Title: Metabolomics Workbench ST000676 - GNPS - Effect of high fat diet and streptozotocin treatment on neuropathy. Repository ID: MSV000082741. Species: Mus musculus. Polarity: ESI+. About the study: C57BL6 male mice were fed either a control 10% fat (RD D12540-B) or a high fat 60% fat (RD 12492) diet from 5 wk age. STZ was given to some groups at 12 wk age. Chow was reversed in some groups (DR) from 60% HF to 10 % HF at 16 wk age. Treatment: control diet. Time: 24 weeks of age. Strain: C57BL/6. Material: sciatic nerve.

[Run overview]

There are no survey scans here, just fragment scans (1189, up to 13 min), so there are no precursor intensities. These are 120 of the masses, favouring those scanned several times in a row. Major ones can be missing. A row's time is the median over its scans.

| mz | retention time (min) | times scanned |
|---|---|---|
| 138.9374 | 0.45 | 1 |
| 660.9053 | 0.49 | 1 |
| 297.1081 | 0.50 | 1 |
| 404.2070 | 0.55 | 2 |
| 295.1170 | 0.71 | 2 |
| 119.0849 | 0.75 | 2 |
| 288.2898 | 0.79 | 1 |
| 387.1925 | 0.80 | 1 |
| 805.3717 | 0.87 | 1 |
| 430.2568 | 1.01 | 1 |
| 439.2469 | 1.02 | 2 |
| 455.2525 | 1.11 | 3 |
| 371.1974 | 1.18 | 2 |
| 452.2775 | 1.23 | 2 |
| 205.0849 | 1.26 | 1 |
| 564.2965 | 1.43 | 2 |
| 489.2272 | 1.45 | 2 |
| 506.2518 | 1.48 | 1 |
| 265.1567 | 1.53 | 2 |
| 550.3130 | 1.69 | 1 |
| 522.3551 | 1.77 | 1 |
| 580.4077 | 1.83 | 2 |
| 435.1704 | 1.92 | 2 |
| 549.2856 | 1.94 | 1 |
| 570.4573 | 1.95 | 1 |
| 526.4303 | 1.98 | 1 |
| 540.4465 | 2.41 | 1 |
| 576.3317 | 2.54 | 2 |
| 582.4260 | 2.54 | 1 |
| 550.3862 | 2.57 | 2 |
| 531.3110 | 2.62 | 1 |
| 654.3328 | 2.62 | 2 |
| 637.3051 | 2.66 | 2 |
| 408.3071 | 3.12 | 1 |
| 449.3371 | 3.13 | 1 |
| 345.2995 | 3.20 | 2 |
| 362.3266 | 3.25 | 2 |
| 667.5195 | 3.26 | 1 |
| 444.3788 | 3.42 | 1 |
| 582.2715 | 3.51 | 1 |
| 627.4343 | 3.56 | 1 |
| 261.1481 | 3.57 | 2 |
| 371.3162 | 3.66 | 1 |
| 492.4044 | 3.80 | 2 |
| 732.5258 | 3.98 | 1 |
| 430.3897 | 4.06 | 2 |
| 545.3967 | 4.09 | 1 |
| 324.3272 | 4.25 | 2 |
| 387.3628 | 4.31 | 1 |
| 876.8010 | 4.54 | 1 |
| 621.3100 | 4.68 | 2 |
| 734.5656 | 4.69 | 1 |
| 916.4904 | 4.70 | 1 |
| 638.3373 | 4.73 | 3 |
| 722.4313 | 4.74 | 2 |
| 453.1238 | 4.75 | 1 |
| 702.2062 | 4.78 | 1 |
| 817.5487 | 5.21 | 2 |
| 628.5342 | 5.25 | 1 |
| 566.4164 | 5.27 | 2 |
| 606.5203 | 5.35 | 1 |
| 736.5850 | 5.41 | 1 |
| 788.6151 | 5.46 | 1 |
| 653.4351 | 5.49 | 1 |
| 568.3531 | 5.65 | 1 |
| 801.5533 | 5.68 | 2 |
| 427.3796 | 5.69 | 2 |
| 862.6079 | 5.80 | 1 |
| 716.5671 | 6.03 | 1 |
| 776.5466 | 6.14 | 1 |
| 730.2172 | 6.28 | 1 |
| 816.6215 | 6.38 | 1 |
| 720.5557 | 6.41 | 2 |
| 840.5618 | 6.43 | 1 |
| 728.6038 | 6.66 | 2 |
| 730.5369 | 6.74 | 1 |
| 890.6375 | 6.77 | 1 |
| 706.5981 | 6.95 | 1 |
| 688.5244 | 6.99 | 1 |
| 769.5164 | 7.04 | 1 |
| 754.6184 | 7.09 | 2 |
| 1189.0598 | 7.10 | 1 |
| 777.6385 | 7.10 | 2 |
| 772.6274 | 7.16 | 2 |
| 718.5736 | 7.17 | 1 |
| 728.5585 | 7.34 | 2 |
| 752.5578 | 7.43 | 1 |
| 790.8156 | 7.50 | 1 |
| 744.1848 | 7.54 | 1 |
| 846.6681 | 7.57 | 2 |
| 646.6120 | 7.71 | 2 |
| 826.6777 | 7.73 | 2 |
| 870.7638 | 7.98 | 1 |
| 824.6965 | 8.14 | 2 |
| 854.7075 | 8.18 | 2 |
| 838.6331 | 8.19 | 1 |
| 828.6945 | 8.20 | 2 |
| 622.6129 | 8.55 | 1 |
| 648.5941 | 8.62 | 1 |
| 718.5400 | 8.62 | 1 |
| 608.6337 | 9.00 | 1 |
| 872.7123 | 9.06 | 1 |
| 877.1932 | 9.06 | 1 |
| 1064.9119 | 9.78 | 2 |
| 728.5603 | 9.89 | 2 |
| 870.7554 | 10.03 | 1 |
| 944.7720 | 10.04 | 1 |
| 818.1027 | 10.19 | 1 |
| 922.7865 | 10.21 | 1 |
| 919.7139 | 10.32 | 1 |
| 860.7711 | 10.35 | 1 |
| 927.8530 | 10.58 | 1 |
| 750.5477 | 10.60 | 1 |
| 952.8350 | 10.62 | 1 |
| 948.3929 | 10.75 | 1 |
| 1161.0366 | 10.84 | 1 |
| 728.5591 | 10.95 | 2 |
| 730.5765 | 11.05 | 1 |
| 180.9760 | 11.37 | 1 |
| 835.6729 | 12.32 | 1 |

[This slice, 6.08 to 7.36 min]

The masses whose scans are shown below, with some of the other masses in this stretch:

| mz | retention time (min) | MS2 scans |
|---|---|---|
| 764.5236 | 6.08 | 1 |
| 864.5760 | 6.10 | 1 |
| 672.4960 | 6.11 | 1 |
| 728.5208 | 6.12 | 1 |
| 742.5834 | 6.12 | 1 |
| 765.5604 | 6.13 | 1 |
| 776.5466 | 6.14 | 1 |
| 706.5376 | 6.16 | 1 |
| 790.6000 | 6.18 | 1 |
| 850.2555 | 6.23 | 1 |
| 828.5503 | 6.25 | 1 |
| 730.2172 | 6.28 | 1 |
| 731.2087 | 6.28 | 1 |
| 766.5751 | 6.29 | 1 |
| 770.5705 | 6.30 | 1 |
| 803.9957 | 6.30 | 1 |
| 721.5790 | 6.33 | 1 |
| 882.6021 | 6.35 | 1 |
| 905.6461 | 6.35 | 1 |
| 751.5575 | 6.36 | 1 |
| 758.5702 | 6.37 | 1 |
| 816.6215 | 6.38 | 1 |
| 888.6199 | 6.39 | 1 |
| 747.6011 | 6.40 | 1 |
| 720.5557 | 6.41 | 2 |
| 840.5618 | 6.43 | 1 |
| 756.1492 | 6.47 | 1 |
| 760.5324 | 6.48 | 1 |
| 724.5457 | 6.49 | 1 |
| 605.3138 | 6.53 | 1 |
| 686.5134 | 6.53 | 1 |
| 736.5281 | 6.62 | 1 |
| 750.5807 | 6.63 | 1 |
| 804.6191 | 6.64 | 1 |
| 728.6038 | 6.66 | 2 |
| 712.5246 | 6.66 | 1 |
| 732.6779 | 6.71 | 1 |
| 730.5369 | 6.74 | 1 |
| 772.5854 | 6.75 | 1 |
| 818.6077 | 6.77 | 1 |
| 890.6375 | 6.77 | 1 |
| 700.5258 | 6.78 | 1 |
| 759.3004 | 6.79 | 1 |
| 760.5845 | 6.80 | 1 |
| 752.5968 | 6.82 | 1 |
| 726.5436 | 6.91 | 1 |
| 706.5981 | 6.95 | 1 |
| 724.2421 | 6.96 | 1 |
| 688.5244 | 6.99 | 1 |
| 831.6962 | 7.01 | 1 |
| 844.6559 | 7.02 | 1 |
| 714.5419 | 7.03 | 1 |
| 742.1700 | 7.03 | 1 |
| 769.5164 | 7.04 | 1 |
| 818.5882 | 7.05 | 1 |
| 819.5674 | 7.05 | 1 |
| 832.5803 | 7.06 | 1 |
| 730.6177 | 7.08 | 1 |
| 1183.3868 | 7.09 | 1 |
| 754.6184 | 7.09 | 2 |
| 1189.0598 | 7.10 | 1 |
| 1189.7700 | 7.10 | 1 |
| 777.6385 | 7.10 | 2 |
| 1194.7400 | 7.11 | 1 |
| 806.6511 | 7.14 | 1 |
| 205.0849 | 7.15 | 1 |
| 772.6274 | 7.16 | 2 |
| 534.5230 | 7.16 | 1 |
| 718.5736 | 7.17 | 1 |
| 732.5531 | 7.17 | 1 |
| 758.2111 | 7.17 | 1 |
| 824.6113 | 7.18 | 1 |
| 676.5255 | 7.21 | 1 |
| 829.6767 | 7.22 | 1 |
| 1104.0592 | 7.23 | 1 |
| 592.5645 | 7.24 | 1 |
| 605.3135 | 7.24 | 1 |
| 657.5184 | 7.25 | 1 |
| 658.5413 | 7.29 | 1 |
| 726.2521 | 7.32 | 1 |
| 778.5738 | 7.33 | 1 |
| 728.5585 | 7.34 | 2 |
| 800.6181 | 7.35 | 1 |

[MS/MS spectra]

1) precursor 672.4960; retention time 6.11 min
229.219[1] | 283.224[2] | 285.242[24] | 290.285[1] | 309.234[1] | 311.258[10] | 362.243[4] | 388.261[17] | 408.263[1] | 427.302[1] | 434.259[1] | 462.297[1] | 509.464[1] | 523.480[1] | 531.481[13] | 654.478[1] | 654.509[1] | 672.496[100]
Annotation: Tentatively the lipid PE O-32:3 (C37H70NO7P, [M+H]+). (p = 0.66).
Annotated peaks: m/z 283.224 C17H31O3+; m/z 285.242 C17H33O3+; m/z 311.258 C19H35O3+; m/z 362.243 C18H37NO4P+; m/z 388.261 C20H39NO4P+; m/z 462.297 C23H45NO6P+; m/z 672.496 C37H71NO7P+ (precursor)

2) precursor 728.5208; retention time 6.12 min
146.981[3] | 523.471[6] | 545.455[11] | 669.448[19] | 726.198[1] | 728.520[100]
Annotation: C38H76NNaO8P+; most likely C38H76NO8P as [M+Na]+. No structure assigned. (p = 0.75). Class: Glycerophospholipids.
Annotated peaks: m/z 146.981 C2H5NaO4P+; m/z 669.448 C35H67NaO8P+ loss of C3H9N; m/z 728.520 C38H76NNaO8P+ (precursor)

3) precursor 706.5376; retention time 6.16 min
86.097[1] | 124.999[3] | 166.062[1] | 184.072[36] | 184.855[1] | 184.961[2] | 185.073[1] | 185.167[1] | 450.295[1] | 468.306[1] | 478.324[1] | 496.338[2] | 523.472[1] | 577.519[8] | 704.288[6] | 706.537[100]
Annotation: Elutes with scan 2, and the two masses fit one molecule, C38H76NO8P, as [M+Na]+ there and [M+H]+ here. Level 3: PC 30:0 | C38H76NO8P | [M+H]+. Sum composition; the individual chains are not resolved.
Annotated peaks: m/z 124.999 C2H6O4P+; m/z 184.072 C5H15NO4P+; m/z 468.306 C22H47NO7P+; m/z 496.338 C24H51NO7P+; m/z 577.519 C37H69O4+; m/z 706.537 C38H77NO8P+ (precursor)

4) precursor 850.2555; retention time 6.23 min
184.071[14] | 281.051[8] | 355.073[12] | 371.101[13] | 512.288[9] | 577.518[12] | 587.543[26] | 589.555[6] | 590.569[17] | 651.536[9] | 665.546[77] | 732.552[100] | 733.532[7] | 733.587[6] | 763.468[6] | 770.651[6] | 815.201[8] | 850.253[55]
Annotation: Likely siloxane background ion. This scan alone may not settle the call. (p = 0.93)

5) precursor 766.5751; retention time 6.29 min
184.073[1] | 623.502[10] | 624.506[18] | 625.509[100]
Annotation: Best ion formula, uncertain: C44H81NO7P+. (p = 0.82) Class: Glycerophospholipids.

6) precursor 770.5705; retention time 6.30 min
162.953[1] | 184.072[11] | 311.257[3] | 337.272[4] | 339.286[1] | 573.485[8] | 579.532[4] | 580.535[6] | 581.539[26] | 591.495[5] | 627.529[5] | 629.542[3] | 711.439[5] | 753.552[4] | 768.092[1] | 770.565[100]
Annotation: Best ion formula, uncertain: C43H81NO8P+.
Annotated peaks: m/z 184.072 C5H15NO4P+; m/z 311.257 C19H35O3+; m/z 337.272 C21H37O3+; m/z 339.286 C21H39O3+; m/z 573.485 C37H65O4+; m/z 579.532 C37H71O4+; m/z 591.495 C37H67O5+; m/z 770.565 C43H81NO8P+ (precursor)

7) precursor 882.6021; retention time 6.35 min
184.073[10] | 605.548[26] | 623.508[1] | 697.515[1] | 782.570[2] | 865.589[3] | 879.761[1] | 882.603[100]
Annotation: Best ion formula, uncertain: C45H89NO13P+. This scan alone may not settle the call. (p = 0.77).
Annotated peaks: m/z 184.073 C5H15NO4P+; m/z 605.548 C39H73O4+; m/z 782.570 C44H81NO8P+; m/z 882.603 C45H89NO13P+ (precursor)

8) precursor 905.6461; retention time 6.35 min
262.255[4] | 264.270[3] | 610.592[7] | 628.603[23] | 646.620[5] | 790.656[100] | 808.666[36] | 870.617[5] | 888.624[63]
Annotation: Tentatively the lipid SHexCer 42:3;O2 (C48H89NO11S, [M+NH4]+). (p = 0.54).
Annotated peaks: m/z 790.656 C45H92NO7S+; m/z 808.666 C48H90NO8+ loss of H3NO3S; m/z 888.624 C48H90NO11S+ loss of NH3

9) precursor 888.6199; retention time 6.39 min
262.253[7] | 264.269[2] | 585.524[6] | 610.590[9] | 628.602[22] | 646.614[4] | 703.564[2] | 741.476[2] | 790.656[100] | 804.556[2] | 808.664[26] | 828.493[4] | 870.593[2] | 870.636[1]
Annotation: Elutes with scan 8, and the two masses fit one molecule, C48H89NO11S, as [M+NH4]+ there and [M+H]+ here. Tentatively the lipid SHexCer 42:3;O2 (C48H89NO11S, [M+H]+). (p = 0.99).
Annotated peaks: m/z 262.253 C18H32N+; m/z 790.656 C48H88NO7+ loss of H2O4S; m/z 808.664 C48H90NO8+ loss of SO3

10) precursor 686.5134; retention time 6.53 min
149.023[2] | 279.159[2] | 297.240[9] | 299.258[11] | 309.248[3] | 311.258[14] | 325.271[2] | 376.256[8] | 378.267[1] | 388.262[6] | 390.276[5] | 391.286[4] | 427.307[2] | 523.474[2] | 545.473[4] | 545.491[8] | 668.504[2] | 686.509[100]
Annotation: Composition C38H73NO7P+; not identified further. (p = 0.90). Class: Glycerophospholipids. This scan alone may not settle the call.
Annotated peaks: m/z 149.023 C8H5O3+; m/z 279.159 C16H23O4+; m/z 297.240 C18H33O3+; m/z 299.258 C18H35O3+; m/z 311.258 C19H35O3+; m/z 325.271 C20H37O3+; m/z 388.262 C20H39NO4P+; m/z 390.276 C20H41NO4P+; m/z 545.491 C36H65O3+; m/z 668.504 C38H71NO6P+ loss of H2O; m/z 686.509 C38H73NO7P+ (precursor)

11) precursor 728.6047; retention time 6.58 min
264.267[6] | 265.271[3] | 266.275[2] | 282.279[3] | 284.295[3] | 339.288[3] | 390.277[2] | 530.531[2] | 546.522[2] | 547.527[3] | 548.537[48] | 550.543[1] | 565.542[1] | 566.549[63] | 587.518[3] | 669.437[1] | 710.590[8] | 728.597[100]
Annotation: [M+H]+ of HexCer 36:1;O2, C42H81NO8. (p = 0.97).
Annotated peaks: m/z 264.267 C18H34N+; m/z 282.279 C18H36NO+; m/z 284.295 C18H38NO+; m/z 339.288 C21H39O3+; m/z 548.537 C36H70NO2+; m/z 566.549 C36H72NO3+; m/z 710.590 C42H80NO7+ loss of H2O; m/z 728.597 C42H82NO8+ (precursor)

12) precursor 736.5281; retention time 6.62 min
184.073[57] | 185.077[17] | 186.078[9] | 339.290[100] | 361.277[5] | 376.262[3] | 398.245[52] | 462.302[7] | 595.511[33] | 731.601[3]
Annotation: Best ion formula, uncertain: C42H75NO7P+. (p = 0.78). Class: Glycerophospholipids.
Annotated peaks: m/z 184.073 C5H15NO4P+; m/z 339.290 C21H39O3+; m/z 595.511 C40H67O3+

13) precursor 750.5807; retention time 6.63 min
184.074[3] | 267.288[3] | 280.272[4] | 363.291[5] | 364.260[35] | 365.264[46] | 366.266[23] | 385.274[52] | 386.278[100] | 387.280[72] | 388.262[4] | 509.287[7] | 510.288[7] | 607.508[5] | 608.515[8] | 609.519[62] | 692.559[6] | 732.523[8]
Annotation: Comes out with scan 11, and together they fit one molecule, C42H81NO8, as [M+H]+ there and [M+Na]+ here. Without that clue: Best ion formula, uncertain: C44H81NO6P+. This scan alone may not settle the call. (p = 0.65).
Annotated peaks: m/z 385.274 C25H37O3+; m/z 608.515 C37H71NO3P+

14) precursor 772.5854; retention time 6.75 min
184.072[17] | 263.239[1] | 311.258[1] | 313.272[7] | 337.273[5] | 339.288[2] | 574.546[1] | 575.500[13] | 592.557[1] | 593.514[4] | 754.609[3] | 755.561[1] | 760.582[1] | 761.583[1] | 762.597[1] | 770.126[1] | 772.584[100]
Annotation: Best ion formula, uncertain: C43H83NO8P+. This scan alone may not settle the call. (p = 0.72).
Annotated peaks: m/z 184.072 C5H15NO4P+; m/z 311.258 C19H35O3+; m/z 313.272 C19H37O3+; m/z 337.273 C21H37O3+; m/z 339.288 C21H39O3+; m/z 575.500 C37H67O4+; m/z 593.514 C37H69O5+; m/z 772.584 C43H83NO8P+ (precursor)

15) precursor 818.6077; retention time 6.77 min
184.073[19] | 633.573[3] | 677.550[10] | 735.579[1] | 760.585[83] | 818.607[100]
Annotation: Best ion formula, uncertain: C48H85NO7P+.

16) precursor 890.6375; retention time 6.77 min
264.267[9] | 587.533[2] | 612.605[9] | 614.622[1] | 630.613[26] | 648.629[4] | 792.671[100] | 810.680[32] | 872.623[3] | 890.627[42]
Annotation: Tentatively the lipid SHexCer 42:2;O2 (C48H91NO11S, [M+H]+). (p = 0.64).
Annotated peaks: m/z 264.267 C18H34N+; m/z 612.605 C42H78NO+; m/z 630.613 C42H80NO2+; m/z 792.671 C48H90NO7+ loss of H2O4S; m/z 810.680 C48H92NO8+ loss of SO3; m/z 890.627 C48H92NO11S+ (precursor)

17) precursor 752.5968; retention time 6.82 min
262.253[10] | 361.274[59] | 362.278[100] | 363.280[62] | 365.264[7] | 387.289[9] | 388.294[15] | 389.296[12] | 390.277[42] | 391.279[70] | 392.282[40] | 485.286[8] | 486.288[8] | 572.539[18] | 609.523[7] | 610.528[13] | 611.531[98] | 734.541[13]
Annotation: Tentatively the lipid HexCer 36:0;O2 (C42H83NO8, [M+Na]+). This scan alone may not settle the call. (p = 0.65).
Annotated peaks: m/z 262.253 C18H32N+; m/z 361.274 C23H37O3+; m/z 365.264 C20H38NaO4+; m/z 387.289 C25H39O3+; m/z 391.279 C22H40NaO4+; m/z 572.539 C36H71NNaO2+

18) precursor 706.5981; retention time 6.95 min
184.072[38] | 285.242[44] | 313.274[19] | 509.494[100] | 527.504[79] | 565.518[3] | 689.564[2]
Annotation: Candidate ion formulas, none certain: C43H80NO6+, score 0.62. If right, neutral C43H76O6, [M+NH4]+. If C43H80NO6+: assigned ions: 527.504 C33H67O4+, 313.274 C19H37O3+, 285.242 C17H33O3+.

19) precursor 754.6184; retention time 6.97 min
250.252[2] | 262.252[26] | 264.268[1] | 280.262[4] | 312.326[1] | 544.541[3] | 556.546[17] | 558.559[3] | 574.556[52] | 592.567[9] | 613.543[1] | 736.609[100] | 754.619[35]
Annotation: Tentatively the lipid HexCer 38:2;O2 (C44H83NO8, [M+H]+). (p = 0.65).
Annotated peaks: m/z 262.252 C18H32N+; m/z 556.546 C38H70NO+; m/z 574.556 C38H72NO2+; m/z 592.567 C38H74NO3+; m/z 736.609 C44H82NO7+ loss of H2O; m/z 754.619 C44H84NO8+ (precursor)

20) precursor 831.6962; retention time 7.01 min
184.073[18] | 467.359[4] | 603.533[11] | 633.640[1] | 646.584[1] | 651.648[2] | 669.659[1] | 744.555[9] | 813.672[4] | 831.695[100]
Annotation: Best ion formula, uncertain: C47H96N2O7P+. (p = 0.63).
Annotated peaks: m/z 184.073 C5H15NO4P+; m/z 467.359 C23H52N2O5P+; m/z 831.695 C47H96N2O7P+ (precursor)

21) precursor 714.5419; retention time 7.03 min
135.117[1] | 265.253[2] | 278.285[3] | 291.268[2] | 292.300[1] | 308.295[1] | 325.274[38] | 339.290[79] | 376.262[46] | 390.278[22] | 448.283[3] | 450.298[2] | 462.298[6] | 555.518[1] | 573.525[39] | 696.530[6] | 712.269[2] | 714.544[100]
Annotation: Best ion formula, uncertain: C40H77NO7P+.
Annotated peaks: m/z 325.274 C20H37O3+; m/z 339.290 C21H39O3+; m/z 462.298 C23H45NO6P+; m/z 573.525 C38H69O3+; m/z 696.530 C40H75NO6P+ loss of H2O; m/z 714.544 C40H77NO7P+ (precursor)

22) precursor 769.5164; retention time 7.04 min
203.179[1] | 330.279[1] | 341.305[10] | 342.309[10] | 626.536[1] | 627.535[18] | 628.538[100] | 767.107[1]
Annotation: Best ion formula, uncertain: C44H75NaO7P+. This ion alone may not settle the call.

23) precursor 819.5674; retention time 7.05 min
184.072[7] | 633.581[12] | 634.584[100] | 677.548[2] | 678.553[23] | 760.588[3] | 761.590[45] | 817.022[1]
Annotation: Best ion formula, uncertain: C46H80N2O8P+.

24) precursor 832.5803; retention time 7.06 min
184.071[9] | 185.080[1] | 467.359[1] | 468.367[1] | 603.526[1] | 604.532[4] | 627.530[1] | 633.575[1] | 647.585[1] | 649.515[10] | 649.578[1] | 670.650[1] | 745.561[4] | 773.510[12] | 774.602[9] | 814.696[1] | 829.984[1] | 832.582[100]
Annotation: C46H84NNaO8P+; most likely C46H84NO8P as [M+Na]+. No structure assigned. (p = 0.73). Class: Glycerophospholipids. This scan alone may not settle the call.
Annotated peaks: m/z 185.080 C9H13O4+; m/z 670.650 C45H84NO2+; m/z 773.510 C43H75NaO8P+ loss of C3H9N; m/z 832.582 C46H84NNaO8P+ (precursor)

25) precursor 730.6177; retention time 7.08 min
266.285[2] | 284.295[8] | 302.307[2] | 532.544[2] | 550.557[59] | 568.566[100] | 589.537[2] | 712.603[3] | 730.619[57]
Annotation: Likely the lipid HexCer 36:0;O2 (C42H83NO8, [M+H]+). (p = 0.81).
Annotated peaks: m/z 284.295 C18H38NO+; m/z 550.557 C36H72NO2+; m/z 568.566 C36H74NO3+; m/z 730.619 C42H84NO8+ (precursor)

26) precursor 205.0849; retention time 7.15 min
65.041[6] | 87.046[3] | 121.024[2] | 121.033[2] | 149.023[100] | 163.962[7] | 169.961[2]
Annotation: Candidate ion formulas, none certain: C12H13O3+, score 0.45.

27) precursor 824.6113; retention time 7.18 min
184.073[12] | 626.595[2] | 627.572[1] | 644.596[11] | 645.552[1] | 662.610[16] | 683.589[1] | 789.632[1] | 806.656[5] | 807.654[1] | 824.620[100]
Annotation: C47H87NO8P+; most likely C47H86NO8P as [M+H]+. No structure assigned. (p = 0.86).
Annotated peaks: m/z 184.073 C5H15NO4P+; m/z 644.596 C42H78NO3+; m/z 824.620 C47H87NO8P+ (precursor)

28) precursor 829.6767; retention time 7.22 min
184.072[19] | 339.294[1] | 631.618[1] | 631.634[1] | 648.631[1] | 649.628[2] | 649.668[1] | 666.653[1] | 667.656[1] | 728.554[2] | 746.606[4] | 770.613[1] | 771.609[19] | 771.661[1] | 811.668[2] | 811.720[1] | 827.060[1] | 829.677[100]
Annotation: C47H94N2O7P+; most likely C47H93N2O7P as [M+H]+. No structure assigned. (p = 0.73).
Annotated peaks: m/z 184.072 C5H15NO4P+; m/z 649.628 C46H81O+; m/z 667.656 C43H87O4+; m/z 728.554 C41H79NO7P+; m/z 746.606 C42H85NO7P+ loss of C5H9N; m/z 811.668 C47H92N2O6P+ loss of H2O; m/z 829.677 C47H94N2O7P+ (precursor)

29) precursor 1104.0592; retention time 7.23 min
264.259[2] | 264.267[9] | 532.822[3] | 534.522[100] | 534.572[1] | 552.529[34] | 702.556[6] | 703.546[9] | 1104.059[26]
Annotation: Best ion formula, uncertain: C70H139N2O6+. Much of the strong signal is not assigned to this ion.

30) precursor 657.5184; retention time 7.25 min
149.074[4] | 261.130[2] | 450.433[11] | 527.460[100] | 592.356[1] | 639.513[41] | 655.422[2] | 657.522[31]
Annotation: Candidate ion formulas, none certain: C38H74O6P+, score 0.08.

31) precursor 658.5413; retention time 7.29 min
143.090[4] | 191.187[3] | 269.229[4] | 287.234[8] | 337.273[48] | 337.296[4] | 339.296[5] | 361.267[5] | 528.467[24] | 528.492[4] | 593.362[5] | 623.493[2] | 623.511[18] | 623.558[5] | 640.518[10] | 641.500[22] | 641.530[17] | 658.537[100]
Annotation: Best ion formula, uncertain: C41H72NO5+.

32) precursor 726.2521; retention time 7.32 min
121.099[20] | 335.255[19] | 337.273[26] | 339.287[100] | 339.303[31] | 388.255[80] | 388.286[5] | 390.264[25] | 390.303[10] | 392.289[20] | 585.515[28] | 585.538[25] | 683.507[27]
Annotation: Candidate ion formulas, none certain: C38H41NNaO12+, score 0.15.

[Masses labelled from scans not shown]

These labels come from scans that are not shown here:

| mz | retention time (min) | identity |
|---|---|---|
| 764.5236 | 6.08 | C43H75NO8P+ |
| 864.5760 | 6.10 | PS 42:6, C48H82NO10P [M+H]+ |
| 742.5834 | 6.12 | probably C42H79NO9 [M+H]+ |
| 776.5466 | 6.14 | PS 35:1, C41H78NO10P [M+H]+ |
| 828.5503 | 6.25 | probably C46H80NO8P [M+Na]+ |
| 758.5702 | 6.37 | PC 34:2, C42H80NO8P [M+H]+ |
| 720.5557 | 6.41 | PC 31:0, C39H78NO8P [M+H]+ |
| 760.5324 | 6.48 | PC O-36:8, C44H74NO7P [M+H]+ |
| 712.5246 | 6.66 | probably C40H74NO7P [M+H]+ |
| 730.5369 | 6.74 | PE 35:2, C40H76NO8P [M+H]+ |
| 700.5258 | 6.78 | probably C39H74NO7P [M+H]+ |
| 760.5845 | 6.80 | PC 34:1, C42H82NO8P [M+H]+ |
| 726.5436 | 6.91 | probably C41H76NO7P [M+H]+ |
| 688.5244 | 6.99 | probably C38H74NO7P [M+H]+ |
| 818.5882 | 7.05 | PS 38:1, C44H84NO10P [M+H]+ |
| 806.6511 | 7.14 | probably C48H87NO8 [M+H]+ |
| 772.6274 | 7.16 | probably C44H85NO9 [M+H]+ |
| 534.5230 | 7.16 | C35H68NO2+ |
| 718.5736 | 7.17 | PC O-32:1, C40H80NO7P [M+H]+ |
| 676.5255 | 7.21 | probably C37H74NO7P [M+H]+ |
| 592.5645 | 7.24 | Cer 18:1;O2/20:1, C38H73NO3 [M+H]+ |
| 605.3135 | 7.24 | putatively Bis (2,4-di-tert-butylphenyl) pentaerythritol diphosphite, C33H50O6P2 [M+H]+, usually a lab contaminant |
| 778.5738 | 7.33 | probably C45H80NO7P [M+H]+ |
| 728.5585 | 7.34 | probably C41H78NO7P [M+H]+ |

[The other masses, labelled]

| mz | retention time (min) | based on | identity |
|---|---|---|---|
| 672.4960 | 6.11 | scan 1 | tentatively PE O-32:3, C37H70NO7P [M+H]+ |
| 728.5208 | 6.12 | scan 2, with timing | probably [M+Na]+ of the molecule that gives 706.5376 (PC 30:0) |
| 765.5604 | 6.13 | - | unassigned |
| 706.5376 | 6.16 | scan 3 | PC 30:0, C38H76NO8P [M+H]+ |
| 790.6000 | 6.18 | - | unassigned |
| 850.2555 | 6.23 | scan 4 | probably a siloxane background ion |
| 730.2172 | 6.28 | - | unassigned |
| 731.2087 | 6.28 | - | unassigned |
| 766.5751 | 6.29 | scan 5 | tentatively C44H81NO7P+ |
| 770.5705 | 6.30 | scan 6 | tentatively C43H81NO8P+ |
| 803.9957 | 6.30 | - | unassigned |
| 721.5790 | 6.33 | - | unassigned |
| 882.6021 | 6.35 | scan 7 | tentatively C45H89NO13P+ |
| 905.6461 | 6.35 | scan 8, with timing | probably [M+NH4]+ of the molecule that gives 888.6199 (tentatively SHexCer 42:3;O2) |
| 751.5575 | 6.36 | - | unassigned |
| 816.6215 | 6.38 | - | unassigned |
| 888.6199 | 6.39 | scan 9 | tentatively SHexCer 42:3;O2, C48H89NO11S [M+H]+ |
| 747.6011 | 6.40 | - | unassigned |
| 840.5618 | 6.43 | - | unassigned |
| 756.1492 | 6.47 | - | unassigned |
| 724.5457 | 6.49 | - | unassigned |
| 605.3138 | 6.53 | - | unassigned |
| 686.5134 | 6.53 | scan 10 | probably C38H73NO7P+ |
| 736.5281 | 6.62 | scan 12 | tentatively C42H75NO7P+ |
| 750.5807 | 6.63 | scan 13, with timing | tentatively C44H81NO6P+, though it may just be [M+Na]+ of the molecule that gives 728.6038 (HexCer 36:1;O2) |
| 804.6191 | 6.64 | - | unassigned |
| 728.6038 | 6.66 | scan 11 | HexCer 36:1;O2, C42H81NO8 [M+H]+ |
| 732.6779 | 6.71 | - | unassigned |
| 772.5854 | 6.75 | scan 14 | tentatively C43H83NO8P+ |
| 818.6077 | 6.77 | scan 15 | tentatively C48H85NO7P+ |
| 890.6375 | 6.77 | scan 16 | tentatively SHexCer 42:2;O2, C48H91NO11S [M+H]+ |
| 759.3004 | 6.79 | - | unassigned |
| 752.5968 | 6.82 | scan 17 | tentatively HexCer 36:0;O2, C42H83NO8 [M+Na]+ |
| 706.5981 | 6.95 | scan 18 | unassigned |
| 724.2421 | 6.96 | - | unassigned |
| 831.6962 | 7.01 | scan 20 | tentatively C47H96N2O7P+ |
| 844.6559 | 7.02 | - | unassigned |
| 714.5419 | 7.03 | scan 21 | tentatively C40H77NO7P+ |
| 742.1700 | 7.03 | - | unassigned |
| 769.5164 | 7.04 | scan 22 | tentatively C44H75NaO7P+ |
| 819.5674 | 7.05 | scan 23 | tentatively C46H80N2O8P+ |
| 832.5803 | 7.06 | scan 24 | probably C46H84NO8P [M+Na]+ |
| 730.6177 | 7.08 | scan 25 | likely HexCer 36:0;O2, C42H83NO8 [M+H]+ |
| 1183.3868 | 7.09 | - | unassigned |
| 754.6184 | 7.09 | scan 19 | tentatively HexCer 38:2;O2, C44H83NO8 [M+H]+ |
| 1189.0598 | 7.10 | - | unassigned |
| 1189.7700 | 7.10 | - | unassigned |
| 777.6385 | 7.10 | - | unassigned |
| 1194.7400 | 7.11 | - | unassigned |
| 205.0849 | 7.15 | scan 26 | unassigned |
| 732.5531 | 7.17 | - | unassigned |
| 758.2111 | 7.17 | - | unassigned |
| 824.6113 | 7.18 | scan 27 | probably C47H86NO8P [M+H]+ |
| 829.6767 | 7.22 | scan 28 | probably C47H93N2O7P [M+H]+ |
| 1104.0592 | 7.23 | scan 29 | tentatively C70H139N2O6+ (the spectrum may be mixed) |
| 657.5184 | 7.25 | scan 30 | unassigned |
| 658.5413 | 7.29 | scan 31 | tentatively C41H72NO5+ |
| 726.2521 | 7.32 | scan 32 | unassigned |
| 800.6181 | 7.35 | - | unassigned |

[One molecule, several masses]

- At 6.16 min, 2 masses probably come from one molecule, PC 30:0 (C38H76NO8P): 706.5376 [M+H]+ and 728.5208 [M+Na]+.
- At 6.39 min, 2 masses probably come from one molecule, tentatively SHexCer 42:3;O2 (C48H89NO11S): 888.6199 [M+H]+ and 905.6461 [M+NH4]+.